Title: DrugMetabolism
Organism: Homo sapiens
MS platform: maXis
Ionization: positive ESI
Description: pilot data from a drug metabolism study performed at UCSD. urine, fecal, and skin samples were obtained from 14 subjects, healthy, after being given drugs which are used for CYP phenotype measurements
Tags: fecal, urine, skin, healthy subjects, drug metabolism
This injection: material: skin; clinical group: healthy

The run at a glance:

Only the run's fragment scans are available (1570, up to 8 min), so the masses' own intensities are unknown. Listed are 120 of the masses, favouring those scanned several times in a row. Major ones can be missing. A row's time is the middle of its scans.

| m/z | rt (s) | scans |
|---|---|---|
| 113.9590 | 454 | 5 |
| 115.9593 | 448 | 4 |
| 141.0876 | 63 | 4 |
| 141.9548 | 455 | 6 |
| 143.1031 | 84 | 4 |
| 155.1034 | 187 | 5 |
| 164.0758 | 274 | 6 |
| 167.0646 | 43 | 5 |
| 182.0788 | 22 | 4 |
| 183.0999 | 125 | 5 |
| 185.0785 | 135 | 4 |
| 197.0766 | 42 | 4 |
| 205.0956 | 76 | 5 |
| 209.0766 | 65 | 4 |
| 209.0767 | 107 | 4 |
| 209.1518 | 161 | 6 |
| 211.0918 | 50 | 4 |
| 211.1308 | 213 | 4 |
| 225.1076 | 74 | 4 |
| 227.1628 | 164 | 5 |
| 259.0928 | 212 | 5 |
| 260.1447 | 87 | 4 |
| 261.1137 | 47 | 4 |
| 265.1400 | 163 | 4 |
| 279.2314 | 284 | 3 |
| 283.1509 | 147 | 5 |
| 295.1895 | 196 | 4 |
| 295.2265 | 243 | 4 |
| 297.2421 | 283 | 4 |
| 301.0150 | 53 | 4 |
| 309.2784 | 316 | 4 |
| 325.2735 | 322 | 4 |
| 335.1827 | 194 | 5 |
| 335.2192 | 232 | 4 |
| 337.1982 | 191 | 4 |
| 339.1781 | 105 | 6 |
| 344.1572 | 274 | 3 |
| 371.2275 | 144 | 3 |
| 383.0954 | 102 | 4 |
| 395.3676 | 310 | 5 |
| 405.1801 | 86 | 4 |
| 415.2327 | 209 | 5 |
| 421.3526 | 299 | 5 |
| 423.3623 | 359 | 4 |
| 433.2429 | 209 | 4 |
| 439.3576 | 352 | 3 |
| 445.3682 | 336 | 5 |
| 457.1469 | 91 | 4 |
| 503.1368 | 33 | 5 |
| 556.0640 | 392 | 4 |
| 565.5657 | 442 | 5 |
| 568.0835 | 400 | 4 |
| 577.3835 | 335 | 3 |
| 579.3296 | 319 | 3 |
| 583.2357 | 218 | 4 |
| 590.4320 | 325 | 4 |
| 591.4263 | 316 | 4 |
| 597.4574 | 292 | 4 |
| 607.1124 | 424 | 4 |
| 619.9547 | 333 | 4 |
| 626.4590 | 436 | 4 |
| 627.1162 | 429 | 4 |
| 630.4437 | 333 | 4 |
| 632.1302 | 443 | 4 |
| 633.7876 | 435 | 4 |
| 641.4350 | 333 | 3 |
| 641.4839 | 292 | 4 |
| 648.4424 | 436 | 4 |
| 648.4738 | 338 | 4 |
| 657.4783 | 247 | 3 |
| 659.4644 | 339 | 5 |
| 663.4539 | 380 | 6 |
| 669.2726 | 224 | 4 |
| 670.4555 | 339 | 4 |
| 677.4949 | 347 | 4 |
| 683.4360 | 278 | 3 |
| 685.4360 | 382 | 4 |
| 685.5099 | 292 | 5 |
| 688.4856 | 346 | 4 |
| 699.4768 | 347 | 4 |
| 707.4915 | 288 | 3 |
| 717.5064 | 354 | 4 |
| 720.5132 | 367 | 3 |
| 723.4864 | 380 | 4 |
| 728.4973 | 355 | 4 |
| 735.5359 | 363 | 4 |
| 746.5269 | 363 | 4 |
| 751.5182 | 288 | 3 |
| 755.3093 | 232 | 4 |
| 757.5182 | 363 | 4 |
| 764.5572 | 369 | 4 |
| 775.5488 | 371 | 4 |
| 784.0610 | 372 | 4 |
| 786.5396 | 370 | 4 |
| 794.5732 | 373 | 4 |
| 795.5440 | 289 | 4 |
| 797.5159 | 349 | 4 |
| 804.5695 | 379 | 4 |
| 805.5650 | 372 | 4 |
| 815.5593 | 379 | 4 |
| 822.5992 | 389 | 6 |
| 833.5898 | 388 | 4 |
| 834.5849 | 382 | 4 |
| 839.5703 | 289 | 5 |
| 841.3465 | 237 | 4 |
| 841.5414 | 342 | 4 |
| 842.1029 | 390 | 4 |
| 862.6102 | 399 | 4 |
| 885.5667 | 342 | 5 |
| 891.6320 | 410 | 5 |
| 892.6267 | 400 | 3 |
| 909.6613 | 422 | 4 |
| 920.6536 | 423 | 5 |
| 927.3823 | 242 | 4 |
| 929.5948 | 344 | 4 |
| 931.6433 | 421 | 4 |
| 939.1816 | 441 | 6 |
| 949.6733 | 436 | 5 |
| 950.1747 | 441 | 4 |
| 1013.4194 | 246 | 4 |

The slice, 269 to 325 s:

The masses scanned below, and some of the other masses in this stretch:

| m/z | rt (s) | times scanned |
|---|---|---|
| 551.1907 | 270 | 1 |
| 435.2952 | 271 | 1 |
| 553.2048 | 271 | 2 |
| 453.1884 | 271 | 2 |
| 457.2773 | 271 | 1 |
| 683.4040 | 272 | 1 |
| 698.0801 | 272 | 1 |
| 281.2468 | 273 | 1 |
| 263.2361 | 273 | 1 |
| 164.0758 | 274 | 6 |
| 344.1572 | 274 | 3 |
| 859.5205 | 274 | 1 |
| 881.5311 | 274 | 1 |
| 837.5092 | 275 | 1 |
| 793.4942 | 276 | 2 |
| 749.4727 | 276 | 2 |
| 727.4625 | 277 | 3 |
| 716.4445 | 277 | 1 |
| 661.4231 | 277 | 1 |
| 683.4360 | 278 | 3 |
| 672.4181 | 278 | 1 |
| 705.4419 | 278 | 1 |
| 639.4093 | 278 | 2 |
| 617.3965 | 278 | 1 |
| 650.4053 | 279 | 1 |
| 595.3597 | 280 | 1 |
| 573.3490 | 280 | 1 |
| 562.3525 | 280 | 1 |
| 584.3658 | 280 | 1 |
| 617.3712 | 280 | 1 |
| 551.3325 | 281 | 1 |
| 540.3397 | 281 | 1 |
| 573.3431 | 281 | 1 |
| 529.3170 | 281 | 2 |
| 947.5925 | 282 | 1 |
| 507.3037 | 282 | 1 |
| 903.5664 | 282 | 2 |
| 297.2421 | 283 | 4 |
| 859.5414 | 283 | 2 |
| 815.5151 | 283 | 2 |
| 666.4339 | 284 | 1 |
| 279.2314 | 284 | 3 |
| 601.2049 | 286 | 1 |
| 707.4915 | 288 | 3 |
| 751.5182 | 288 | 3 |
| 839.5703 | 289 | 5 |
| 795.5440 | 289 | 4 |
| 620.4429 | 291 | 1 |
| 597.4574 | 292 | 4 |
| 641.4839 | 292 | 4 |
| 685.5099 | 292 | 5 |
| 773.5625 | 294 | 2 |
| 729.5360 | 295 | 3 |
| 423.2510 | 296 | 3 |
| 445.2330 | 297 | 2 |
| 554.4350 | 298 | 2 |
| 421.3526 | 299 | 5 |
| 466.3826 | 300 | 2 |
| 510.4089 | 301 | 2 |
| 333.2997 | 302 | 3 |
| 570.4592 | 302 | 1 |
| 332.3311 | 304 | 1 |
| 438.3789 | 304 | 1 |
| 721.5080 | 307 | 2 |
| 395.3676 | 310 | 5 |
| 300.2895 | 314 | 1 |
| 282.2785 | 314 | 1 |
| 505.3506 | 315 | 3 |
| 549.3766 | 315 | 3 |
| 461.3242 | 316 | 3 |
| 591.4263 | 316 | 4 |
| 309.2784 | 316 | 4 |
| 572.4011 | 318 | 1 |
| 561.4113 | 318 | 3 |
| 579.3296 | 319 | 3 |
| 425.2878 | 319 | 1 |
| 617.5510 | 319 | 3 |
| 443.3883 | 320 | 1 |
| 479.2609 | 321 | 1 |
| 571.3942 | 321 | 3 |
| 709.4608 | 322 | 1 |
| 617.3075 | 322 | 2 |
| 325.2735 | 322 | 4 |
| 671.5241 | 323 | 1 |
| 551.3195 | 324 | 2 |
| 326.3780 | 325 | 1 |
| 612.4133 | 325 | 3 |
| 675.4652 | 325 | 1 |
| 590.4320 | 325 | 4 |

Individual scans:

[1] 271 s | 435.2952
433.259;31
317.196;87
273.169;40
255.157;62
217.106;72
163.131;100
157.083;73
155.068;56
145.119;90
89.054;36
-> Ion formula probably C22H43O8+. A better scan would help confirm this. Some main peaks are unassigned, so the spectrum may be mixed.

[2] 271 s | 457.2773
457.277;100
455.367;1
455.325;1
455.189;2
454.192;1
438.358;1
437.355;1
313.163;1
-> Ion formula probably C22H42NaO8+. This ion alone may not settle the call.

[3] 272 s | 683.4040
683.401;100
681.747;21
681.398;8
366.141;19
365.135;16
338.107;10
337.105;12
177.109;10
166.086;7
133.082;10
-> Ion formula probably C42H55N2O6+. This ion alone may not settle the call.
Fragment ions:
  166.086 C9H12NO2+
  337.105 C20H17O5+
  365.135 C22H21O5+
  683.401 C42H55N2O6+ precursor

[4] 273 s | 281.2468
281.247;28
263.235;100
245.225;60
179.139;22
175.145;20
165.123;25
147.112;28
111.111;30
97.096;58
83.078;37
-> Composition C18H33O2+; not identified further. Some main peaks are unassigned, so the spectrum may be mixed.

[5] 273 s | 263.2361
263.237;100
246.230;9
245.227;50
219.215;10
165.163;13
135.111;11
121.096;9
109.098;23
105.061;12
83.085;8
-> Composition C18H31O+; not identified further.

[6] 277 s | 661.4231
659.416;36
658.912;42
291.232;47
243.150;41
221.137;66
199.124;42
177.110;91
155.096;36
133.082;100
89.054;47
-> Unknown.

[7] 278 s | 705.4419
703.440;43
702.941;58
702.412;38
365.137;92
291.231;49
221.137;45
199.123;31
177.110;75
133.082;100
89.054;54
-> Unassigned.

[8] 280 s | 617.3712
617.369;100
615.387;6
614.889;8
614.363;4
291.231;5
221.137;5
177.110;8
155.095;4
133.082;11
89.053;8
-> Ion formula probably C28H57O14+. A better scan would help confirm this.

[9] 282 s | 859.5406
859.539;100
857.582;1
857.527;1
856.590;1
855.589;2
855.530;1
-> Ion formula probably C43H80NaO15+. A better scan would help confirm this.

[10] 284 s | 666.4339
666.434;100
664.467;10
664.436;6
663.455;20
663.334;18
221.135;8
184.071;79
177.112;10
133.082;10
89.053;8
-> Ion formula probably C33H65NO10P+.
Fragment ions:
  177.112 C8H17O4+
  184.071 C5H15NO4P+
  221.135 C10H21O5+
  666.434 C33H65NO10P+ precursor

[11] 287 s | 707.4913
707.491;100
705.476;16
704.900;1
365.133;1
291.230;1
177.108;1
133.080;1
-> Composition C35H72NaO12+; not identified further. This ion alone may not settle the call.

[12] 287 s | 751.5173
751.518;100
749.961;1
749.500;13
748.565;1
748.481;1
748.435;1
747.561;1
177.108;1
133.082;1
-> Composition C37H76NaO13+; not identified further. This ion alone may not settle the call.

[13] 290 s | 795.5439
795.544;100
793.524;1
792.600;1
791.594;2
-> Ion formula probably C39H80NaO14+. This ion alone may not settle the call.

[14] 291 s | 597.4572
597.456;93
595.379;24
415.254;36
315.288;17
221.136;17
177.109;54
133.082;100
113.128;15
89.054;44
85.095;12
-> C31H65O10+; most likely C31H64O10 as [M+H]+. No structure assigned.

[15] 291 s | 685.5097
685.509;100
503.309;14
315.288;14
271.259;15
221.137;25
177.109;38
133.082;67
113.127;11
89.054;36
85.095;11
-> Ion formula probably C35H73O12+.

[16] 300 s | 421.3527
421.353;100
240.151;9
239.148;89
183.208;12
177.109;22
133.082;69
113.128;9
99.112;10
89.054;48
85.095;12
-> Composition C23H49O6+; not identified further. A better scan would help confirm this.

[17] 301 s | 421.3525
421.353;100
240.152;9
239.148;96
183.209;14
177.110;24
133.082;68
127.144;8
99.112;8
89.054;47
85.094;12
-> C23H49O6+; most likely C23H48O6 as [M+H]+. No structure assigned. A better scan would help confirm this.
Fragment ions:
  183.209 C13H27+
  239.148 C10H23O6+
  421.353 C23H49O6+ precursor
Structure candidates for C23H48O6 [M+H]+, most likely first:
  2-[2-[2-[2-(2-tridecoxyethoxy)ethoxy]ethoxy]ethoxy]ethanol, CCCCCCCCCCCCCOCCOCCOCCOCCOCCO (0.32)
  CCCCCCCC(CCCCC)OCCOCCOCCOCCOCCO (0.04)
  CCCCCCCCC(CCCC)OCCOCCOCCOCCOCCO (0.04)
  not listed (0.60)

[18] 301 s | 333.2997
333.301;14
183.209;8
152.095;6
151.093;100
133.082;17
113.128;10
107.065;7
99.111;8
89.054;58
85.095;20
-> Ion formula probably C19H41O4+. A better scan would help confirm this. Some main peaks are unassigned, so the spectrum may be mixed.

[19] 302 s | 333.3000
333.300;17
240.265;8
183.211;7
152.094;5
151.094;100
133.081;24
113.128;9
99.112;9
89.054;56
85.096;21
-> Ion formula probably C19H41O4+. A better scan would help confirm this. Some main peaks are unassigned, so the spectrum may be mixed.

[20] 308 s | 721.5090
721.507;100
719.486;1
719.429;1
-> Ion formula probably C36H74NaO12+. This ion alone may not settle the call.

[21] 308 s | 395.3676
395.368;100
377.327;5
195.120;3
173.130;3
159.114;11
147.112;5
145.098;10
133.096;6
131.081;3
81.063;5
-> Ion formula probably C29H47+. A better scan would help confirm this.

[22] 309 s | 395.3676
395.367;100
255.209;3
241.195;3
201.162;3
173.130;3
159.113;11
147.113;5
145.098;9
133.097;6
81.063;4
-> Ion formula probably C29H47+.

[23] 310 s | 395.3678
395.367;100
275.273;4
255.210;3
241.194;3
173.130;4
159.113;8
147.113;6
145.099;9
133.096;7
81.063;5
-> Ion formula probably C29H47+.

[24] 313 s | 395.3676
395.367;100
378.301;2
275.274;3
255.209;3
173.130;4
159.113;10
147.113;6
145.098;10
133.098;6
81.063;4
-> Ion formula probably C29H47+. A better scan would help confirm this.

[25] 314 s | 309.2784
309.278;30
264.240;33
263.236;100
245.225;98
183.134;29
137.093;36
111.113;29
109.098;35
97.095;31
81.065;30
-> Composition C20H37O2+; not identified further. A better scan would help confirm this. Some main peaks are unassigned, so the spectrum may be mixed.

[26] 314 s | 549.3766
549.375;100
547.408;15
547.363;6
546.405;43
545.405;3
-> Ion formula probably C32H53O7+. A better scan would help confirm this.

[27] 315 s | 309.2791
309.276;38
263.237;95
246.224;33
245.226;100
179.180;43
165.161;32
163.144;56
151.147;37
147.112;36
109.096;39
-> Composition C20H37O2+; not identified further. A better scan would help confirm this. Some main peaks are unassigned, so the spectrum may be mixed.

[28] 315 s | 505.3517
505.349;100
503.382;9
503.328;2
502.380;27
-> Ion formula probably C28H50NaO6+. This ion alone may not settle the call.

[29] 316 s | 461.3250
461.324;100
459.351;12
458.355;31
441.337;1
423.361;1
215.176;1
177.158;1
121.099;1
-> Ion formula probably C28H45O5+. A better scan would help confirm this.

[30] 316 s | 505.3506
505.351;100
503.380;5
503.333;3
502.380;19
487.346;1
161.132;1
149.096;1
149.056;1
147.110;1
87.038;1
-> Ion formula probably C28H50NaO6+. This ion alone may not settle the call.

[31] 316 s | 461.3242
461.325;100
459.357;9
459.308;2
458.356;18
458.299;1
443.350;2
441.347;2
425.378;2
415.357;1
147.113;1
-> Ion formula probably C28H45O5+. A better scan would help confirm this.

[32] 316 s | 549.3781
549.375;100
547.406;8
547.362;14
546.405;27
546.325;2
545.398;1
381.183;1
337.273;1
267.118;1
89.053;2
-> Ion formula probably C32H53O7+. A better scan would help confirm this.

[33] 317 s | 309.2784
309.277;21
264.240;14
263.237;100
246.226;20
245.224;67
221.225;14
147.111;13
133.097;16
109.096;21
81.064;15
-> Composition C20H37O2+; not identified further. A better scan would help confirm this.

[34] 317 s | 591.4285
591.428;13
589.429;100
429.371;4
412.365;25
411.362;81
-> Ion formula probably C35H59O7+. Some main peaks are unassigned, so the spectrum may be mixed.

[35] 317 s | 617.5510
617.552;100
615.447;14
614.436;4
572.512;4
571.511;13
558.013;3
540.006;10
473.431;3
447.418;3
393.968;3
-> Composition C40H73O4+; not identified further. A better scan would help confirm this.

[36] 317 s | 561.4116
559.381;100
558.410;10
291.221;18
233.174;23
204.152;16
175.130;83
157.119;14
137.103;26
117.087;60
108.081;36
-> Ion formula probably C34H57O6+. A better scan would help confirm this. Some main peaks are unassigned, so the spectrum may be mixed.

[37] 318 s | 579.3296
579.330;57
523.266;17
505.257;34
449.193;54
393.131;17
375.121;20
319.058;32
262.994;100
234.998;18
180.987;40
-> Ion formula probably C28H52O10P+.
Fragment ions:
  234.998 C7H8O7P+
  393.131 C16H26O9P+
  449.193 C20H34O9P+
  505.257 C24H42O9P+ loss of C4H10O
  523.266 C24H44O10P+ loss of C4H8
  579.330 C28H52O10P+ precursor

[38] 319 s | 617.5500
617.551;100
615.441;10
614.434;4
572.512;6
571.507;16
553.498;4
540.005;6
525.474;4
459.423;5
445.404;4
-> Composition C40H73O4+; not identified further. A better scan would help confirm this.

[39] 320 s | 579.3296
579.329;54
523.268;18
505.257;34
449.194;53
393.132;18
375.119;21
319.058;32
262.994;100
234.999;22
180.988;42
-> Ion formula probably C28H52O10P+.
Fragment ions:
  180.988 C4H6O6P+
  234.999 C7H8O7P+
  393.132 C16H26O9P+
  449.194 C20H34O9P+
  505.257 C24H42O9P+ loss of C4H10O
  523.268 C24H44O10P+ loss of C4H8
  579.329 C28H52O10P+ precursor

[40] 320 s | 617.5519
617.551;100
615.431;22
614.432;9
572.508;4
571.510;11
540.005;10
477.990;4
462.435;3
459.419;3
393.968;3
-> Ion formula probably C40H73O4+.

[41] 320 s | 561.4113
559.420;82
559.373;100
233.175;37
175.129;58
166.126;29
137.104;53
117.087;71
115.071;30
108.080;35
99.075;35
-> Ion formula probably C34H57O6+. A better scan would help confirm this. Some main peaks are unassigned, so the spectrum may be mixed.

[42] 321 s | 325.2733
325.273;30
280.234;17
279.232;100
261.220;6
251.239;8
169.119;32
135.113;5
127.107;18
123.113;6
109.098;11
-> A weak lead: FA 18:2;O ethyl ester, C20H36O3, [M+H]+.
Fragment ions:
  251.239 C17H31O+ loss of C3H6O2
  261.220 C18H29O+
  279.232 C18H31O2+ loss of C2H6O
  325.273 C20H37O3+ precursor

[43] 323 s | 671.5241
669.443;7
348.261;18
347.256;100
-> Appears at about the same time as scan 42, and the two masses fit one molecule, C20H36O3, as [M+H]+ there and [2M+Na]+ here. That would make the ion C40H72NaO6+.

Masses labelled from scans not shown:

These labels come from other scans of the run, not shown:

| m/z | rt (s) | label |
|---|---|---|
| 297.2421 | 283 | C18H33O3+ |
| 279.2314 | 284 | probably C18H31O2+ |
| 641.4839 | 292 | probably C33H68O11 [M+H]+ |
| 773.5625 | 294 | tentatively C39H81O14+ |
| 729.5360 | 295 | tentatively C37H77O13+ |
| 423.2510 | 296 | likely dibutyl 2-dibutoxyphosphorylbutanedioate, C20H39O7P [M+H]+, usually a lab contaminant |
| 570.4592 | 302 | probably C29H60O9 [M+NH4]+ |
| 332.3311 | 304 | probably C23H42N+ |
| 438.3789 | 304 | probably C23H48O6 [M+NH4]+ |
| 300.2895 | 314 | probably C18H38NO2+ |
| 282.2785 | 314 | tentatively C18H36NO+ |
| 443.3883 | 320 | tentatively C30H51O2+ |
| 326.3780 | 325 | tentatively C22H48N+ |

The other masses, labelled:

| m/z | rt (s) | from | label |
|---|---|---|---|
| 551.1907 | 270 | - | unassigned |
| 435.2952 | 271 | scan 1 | tentatively C22H43O8+ (the spectrum may be mixed) |
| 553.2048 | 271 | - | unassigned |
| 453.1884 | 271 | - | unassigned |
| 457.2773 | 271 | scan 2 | tentatively C22H42NaO8+ |
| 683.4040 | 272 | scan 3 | tentatively C42H55N2O6+ |
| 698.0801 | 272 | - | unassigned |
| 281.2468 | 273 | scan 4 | probably C18H33O2+ (the spectrum may be mixed) |
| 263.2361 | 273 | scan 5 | probably C18H31O+ |
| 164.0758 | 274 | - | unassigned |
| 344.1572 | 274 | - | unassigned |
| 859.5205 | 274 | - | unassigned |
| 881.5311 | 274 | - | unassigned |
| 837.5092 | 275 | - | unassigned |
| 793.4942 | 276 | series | likely an ethoxylated polymer, in a series with steps of C2H4O |
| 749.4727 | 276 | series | likely an ethoxylated polymer, in a series with steps of C2H4O |
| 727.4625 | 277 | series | likely an ethoxylated polymer, in a series with steps of C2H4O |
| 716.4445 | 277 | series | likely an ethoxylated polymer, in a series with steps of C2H4O |
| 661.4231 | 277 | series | likely an ethoxylated polymer, in a series with steps of C2H4O |
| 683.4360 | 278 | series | likely an ethoxylated polymer, in a series with steps of C2H4O |
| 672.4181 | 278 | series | likely an ethoxylated polymer, in a series with steps of C2H4O |
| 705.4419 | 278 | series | likely an ethoxylated polymer, in a series with steps of C2H4O |
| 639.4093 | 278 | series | likely an ethoxylated polymer, in a series with steps of C2H4O |
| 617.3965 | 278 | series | likely an ethoxylated polymer, in a series with steps of C2H4O |
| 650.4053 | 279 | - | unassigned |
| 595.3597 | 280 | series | likely an ethoxylated polymer, in a series with steps of C2H4O |
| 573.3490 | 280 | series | likely an ethoxylated polymer, in a series with steps of C2H4O |
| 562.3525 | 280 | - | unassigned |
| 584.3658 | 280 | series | likely an ethoxylated polymer, in a series with steps of C2H4O |
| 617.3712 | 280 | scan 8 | tentatively C28H57O14+, in a PEG-type series, so probably a contaminant |
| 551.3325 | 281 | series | likely an ethoxylated polymer, in a series with steps of C2H4O |
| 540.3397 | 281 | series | likely an ethoxylated polymer, in a series with steps of C2H4O |
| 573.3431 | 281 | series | likely an ethoxylated polymer, in a series with steps of C2H4O |
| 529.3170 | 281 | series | likely an ethoxylated polymer, in a series with steps of C2H4O |
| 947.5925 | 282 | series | likely an ethoxylated polymer, in a series with steps of C2H4O |
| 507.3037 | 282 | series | likely an ethoxylated polymer, in a series with steps of C2H4O |
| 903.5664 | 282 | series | likely an ethoxylated polymer, in a series with steps of C2H4O |
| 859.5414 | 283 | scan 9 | tentatively C43H80NaO15+, in a PEG-type series, so probably a contaminant |
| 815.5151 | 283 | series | likely an ethoxylated polymer, in a series with steps of C2H4O |
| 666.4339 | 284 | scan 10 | tentatively C33H65NO10P+ |
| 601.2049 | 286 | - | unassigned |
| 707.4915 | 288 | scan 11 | probably C35H72NaO12+ |
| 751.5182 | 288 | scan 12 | probably C37H76NaO13+ |
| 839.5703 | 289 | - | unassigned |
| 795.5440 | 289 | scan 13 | tentatively C39H80NaO14+ |
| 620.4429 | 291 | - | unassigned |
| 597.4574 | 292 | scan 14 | probably C31H64O10 [M+H]+ |
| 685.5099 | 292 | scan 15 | tentatively C35H73O12+ |
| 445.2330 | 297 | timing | probably [M+Na]+ of the molecule that gives 423.2510 (likely dibutyl 2-dibutoxyphosphorylbutanedioate), usually a lab contaminant |
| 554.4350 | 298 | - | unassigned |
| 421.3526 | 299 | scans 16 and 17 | probably C23H48O6 [M+H]+ |
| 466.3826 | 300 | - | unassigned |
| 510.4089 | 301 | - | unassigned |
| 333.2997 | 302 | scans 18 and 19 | tentatively C19H41O4+ (the spectrum may be mixed) |
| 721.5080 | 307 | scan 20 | tentatively C36H74NaO12+ |
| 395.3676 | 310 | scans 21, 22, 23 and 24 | tentatively C29H47+ |
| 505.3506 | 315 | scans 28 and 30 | tentatively C28H50NaO6+ |
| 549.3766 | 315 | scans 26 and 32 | tentatively C32H53O7+ |
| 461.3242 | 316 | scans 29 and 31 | tentatively C28H45O5+ |
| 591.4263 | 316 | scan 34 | tentatively C35H59O7+ (the spectrum may be mixed) |
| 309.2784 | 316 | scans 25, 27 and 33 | probably C20H37O2+ (the spectrum may be mixed) |
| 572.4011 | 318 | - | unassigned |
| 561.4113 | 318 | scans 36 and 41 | tentatively C34H57O6+ (the spectrum may be mixed) |
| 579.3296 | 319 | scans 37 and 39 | tentatively C28H52O10P+ |
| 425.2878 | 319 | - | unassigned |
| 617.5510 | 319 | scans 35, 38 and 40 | probably C40H73O4+ |
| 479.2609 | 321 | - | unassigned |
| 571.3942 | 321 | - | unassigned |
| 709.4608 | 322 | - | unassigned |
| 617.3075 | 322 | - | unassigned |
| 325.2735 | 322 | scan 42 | tentatively FA 18:2;O ethyl ester, C20H36O3 [M+H]+ |
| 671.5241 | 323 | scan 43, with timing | probably [2M+Na]+ of the molecule that gives 325.2735 (tentatively FA 18:2;O ethyl ester) |
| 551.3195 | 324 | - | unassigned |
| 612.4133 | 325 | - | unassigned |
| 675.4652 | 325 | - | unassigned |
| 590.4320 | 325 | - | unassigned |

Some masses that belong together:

- At 296 s, 2 masses probably come from one molecule, likely dibutyl 2-dibutoxyphosphorylbutanedioate (C20H39O7P), usually a lab contaminant: 423.2510 [M+H]+ and 445.2330 [M+Na]+.
- At 322 s, 2 masses probably come from one molecule, tentatively FA 18:2;O ethyl ester (C20H36O3): 325.2735 [M+H]+ and 671.5241 [2M+Na]+.